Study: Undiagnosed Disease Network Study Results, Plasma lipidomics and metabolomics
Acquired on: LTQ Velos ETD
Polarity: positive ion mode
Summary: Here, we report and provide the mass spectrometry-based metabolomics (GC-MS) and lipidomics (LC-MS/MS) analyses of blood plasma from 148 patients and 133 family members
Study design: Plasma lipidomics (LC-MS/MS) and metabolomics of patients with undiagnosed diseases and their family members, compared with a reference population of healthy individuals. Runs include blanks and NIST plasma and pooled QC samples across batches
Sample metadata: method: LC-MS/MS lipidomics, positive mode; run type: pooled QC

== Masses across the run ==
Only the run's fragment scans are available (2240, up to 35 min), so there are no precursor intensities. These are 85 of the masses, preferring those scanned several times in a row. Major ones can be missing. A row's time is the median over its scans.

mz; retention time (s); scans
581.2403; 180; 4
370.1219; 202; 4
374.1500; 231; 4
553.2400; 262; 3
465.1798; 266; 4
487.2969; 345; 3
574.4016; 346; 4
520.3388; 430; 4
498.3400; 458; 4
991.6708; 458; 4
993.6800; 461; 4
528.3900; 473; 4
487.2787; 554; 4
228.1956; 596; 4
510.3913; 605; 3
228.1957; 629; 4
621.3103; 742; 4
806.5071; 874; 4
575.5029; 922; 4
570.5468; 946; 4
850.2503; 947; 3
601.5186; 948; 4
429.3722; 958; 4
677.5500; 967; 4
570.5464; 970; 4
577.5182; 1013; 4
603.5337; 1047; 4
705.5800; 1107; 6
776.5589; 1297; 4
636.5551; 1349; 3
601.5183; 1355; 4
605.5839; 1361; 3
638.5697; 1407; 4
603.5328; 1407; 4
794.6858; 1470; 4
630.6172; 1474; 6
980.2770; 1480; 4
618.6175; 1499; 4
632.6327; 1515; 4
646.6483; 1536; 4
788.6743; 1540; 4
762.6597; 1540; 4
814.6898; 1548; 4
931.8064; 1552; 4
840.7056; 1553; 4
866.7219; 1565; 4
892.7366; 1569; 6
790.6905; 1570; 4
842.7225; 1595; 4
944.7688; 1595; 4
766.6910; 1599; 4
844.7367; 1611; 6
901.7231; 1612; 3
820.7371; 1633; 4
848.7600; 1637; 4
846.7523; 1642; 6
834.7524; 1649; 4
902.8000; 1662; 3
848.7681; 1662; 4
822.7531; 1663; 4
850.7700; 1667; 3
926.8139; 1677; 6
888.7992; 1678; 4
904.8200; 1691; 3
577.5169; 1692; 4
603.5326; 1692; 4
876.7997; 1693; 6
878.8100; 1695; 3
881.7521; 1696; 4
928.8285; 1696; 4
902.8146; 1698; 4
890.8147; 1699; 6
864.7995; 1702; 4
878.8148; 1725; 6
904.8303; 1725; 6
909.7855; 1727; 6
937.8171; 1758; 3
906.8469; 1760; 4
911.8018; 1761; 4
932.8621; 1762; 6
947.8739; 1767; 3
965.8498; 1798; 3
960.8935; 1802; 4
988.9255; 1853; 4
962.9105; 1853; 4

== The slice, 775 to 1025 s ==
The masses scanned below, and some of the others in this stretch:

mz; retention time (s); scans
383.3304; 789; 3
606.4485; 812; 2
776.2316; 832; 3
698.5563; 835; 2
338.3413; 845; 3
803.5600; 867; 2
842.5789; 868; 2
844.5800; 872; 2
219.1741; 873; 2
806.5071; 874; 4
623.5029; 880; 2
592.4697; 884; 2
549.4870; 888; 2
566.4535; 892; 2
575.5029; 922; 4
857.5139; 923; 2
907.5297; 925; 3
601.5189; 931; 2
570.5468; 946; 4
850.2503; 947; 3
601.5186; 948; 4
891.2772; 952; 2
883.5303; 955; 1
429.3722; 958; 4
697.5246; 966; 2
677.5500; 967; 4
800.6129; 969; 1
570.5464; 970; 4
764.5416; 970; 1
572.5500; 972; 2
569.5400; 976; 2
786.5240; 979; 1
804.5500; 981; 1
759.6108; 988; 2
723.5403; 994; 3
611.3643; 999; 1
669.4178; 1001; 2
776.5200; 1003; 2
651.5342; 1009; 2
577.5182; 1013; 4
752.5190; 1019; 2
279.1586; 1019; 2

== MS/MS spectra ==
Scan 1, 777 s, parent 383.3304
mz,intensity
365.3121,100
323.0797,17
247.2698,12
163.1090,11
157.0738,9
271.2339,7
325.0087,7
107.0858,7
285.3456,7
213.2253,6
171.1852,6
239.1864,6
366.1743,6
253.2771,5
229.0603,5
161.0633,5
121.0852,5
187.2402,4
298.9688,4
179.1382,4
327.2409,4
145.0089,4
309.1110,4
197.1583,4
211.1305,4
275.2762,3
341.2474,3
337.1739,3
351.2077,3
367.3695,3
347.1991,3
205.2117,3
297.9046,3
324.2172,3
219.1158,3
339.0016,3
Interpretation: Small ions: 171.1852 C10H23N2+, 107.0858 C8H11+.

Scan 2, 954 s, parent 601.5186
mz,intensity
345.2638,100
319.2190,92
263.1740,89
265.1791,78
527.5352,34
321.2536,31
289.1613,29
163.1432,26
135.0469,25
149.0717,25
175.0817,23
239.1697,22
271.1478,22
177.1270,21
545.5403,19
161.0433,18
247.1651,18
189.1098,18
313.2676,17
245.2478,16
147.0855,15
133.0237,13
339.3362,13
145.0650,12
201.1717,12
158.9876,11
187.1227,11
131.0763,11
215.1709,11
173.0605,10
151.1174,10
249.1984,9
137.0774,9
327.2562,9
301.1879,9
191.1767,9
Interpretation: Composition C39H69O4+; not identified further. A better scan would help confirm this.

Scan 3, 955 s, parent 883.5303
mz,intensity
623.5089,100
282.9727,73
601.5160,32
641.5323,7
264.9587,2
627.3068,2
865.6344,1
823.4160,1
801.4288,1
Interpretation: A weak lead: PI 38:6, C47H79O13P, [M+H]+. A better scan would help confirm this. Estimated probability 0.67.
Peak assignments: 623.5089 C34H71O9+; 641.5323 C38H73O7+

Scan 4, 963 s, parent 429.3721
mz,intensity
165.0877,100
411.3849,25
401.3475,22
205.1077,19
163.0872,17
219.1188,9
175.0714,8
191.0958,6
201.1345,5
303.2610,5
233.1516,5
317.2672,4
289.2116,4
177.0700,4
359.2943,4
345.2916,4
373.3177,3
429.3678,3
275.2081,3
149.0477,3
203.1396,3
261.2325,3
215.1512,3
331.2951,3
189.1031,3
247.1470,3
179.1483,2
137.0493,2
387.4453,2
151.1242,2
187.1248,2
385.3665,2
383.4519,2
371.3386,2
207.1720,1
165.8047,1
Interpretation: Composition C29H49O2+; not identified further. A better scan would help confirm this. Some main peaks are unassigned, so the spectrum may be mixed.

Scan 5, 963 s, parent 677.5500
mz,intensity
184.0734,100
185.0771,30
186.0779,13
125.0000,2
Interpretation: Reads as inorganic or metal-containing ion. A better scan would help confirm this. Estimated probability 0.78.

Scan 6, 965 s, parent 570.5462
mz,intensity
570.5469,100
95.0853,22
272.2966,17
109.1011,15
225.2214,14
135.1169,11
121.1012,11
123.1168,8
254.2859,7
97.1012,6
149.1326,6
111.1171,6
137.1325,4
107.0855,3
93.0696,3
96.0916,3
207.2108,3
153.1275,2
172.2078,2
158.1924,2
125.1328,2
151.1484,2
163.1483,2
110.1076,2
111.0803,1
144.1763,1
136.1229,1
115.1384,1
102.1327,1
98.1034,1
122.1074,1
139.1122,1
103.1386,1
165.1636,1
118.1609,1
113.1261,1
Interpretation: Small ions: 163.1483 C12H19+, 153.1275 C10H17O+, 151.1484 C11H19+, 149.1326 C11H17+, 137.1325 C10H17+, 135.1169 C10H15+, 125.1328 C9H17+, 123.1168 C9H15+, 121.1012 C9H13+, 111.1171 C8H15+, 111.0803 C7H11O+, 109.1011 C8H13+, 107.0855 C8H11+, 97.1012 C7H13+, 95.0853 C7H11+, 93.0696 C7H9+.

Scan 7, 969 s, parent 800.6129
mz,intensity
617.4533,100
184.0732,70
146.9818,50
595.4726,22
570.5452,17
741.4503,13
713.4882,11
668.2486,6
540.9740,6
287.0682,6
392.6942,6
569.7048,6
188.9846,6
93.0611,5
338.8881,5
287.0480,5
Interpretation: Ion C45H87NO8P+, likely [M+H]+ of C45H86NO8P; structure open. Estimated probability 0.83. Likely class: Glycerophospholipids. A better scan would help confirm this.
Peak assignments: 184.0732 C5H15NO4P+; 287.0682 C12H16O6P+; 570.5452 C35H72NO4+; 595.4726 C35H66NO4P+•; 617.4533 C34H66O7P+ (C11H21NO lost)

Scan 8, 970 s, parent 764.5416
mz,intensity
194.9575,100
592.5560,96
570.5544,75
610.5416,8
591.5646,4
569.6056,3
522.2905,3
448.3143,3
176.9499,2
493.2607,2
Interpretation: Best ion formula, uncertain: C40H79NO10P+. A better scan would help confirm this.

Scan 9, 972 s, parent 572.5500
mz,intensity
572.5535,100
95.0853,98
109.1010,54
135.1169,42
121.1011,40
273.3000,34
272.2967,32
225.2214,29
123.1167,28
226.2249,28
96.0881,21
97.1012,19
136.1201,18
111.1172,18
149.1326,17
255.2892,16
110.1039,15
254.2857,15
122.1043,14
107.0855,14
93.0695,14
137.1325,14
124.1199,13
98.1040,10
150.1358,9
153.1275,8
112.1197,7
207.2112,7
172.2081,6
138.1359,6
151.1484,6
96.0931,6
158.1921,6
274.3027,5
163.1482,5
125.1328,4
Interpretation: Small ions: 153.1275 C10H17O+, 151.1484 C11H19+, 149.1326 C11H17+, 137.1325 C10H17+, 135.1169 C10H15+, 123.1167 C9H15+, 121.1011 C9H13+, 111.1172 C8H15+, 109.1010 C8H13+, 107.0855 C8H11+, 97.1012 C7H13+, 95.0853 C7H11+, 93.0695 C7H9+.

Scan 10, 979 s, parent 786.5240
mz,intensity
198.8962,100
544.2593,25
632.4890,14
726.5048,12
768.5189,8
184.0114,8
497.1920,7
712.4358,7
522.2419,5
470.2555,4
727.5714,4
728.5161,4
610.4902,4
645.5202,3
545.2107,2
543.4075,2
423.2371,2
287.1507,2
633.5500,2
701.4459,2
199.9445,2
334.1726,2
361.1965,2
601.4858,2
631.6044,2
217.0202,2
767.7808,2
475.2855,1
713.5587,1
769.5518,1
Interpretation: Best ion formula, uncertain: C40H78NNaO10P+. This ion alone may not settle the call.

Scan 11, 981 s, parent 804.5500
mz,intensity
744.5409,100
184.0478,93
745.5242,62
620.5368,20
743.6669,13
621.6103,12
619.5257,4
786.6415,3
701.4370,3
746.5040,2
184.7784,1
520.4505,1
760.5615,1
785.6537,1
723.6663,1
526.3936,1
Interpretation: Best ion formula, uncertain: C46H79NO8P+. A better scan would help confirm this.

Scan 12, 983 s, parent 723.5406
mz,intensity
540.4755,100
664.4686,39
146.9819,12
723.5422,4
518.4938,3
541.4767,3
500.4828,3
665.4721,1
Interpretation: A weak lead: SM 34:2;O2, C39H77N2O6P, [M+Na]+. Estimated probability 0.54.
Peak assignments: 146.9819 C2H5NaO4P+; 664.4686 C36H68NNaO6P+ (C3H9N lost); 723.5422 precursor

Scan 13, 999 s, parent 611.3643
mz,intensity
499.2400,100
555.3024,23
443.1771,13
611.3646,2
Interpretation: Best ion formula, uncertain: C40H52O3P+. Estimated probability 0.66. Likely class: Benzene and substituted derivatives.
Peak assignments: 443.1771 C28H28O3P+ (C12H24 lost); 499.2400 C32H36O3P+ (C8H16 lost); 555.3024 C36H44O3P+ (C4H8 lost); 611.3646 precursor
Chance of each structure for C40H51O3P [M+H]+: CC(C)(C)c1ccc(OP(Oc2ccc(-c3ccccc3)cc2)Oc2ccc(C(C)(C)C)cc2C(C)(C)C)c(C(C)(C)C)c1 (in silico), p=0.10; something else, p=0.90

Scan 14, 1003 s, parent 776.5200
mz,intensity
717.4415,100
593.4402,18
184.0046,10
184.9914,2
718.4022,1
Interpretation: Composition C42H76NNaO8P+; not identified further. A better scan would help confirm this.

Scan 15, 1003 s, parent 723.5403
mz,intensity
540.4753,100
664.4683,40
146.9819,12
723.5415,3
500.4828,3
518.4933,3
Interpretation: A weak lead: SM 34:2;O2, C39H77N2O6P, [M+Na]+. Estimated probability 0.55.
Peak assignments: 146.9819 C2H5NaO4P+; 664.4683 C36H68NNaO6P+ (C3H9N lost); 723.5415 precursor

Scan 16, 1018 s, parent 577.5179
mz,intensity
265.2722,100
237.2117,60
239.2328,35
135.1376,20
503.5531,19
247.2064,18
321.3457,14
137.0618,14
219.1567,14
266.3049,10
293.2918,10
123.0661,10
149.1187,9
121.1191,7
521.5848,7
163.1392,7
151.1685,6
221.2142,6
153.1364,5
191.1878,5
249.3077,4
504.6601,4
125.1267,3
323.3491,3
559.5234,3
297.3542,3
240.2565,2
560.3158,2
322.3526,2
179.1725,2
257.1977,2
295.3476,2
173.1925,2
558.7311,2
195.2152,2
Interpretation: Composition C37H69O4+; not identified further. A better scan would help confirm this.

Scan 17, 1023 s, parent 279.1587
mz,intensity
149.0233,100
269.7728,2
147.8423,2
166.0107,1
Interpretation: Ion C16H23O4+, likely [M+H]+ of C16H22O4; structure open. Estimated probability 0.77. Likely class: Benzene and substituted derivatives.
Peak assignments: 149.0233 C8H5O3+ (C8H18O lost)
Chance of each structure for C16H22O4 [M+H]+: Dibutyl phthalate, CCCCOC(=O)c1ccccc1C(=O)OCCCC, p=0.27; Diisobutyl phthalate, CC(C)COC(=O)c1ccccc1C(=O)OCC(C)C, p=0.08; Octyl hydrogen phthalate, CCCCCCCCOC(=O)c1ccccc1C(=O)O, p=0.07; something else, p=0.58

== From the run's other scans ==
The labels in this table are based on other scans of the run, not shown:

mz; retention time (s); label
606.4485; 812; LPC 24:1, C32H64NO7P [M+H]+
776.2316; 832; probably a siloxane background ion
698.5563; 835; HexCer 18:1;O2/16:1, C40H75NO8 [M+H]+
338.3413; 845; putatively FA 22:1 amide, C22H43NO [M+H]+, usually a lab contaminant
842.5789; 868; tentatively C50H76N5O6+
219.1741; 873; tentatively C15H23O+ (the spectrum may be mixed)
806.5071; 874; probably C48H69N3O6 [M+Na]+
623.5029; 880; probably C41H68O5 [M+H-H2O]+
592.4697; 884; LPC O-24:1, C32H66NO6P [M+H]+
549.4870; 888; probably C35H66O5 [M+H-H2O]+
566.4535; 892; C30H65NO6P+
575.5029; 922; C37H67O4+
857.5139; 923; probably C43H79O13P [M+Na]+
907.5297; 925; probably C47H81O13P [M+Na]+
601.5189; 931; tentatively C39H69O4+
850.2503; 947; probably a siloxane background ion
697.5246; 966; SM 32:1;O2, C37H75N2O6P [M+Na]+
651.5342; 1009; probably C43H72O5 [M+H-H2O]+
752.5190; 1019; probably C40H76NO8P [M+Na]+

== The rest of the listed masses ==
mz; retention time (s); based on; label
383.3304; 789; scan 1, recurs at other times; unknown (perhaps background, or a peak's tail)
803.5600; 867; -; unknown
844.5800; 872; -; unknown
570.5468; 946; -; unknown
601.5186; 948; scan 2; probably C39H69O4+
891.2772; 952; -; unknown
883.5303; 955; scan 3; tentatively PI 38:6, C47H79O13P [M+H]+
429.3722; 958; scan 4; probably C29H49O2+ (the spectrum may be mixed)
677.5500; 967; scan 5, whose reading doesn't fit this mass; unknown
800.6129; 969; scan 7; probably C45H86NO8P [M+H]+
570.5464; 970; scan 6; unknown
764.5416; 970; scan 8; tentatively C40H79NO10P+
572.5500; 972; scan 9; unknown
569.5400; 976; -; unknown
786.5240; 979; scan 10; tentatively C40H78NNaO10P+
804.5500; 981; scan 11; tentatively C46H79NO8P+
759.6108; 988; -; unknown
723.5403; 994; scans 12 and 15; tentatively SM 34:2;O2, C39H77N2O6P [M+Na]+
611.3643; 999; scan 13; tentatively C40H52O3P+
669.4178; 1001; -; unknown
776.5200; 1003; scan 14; probably C42H76NNaO8P+
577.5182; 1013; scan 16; probably C37H69O4+
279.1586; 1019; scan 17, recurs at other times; probably C16H22O4 [M+H]+ (perhaps background, or a peak's tail)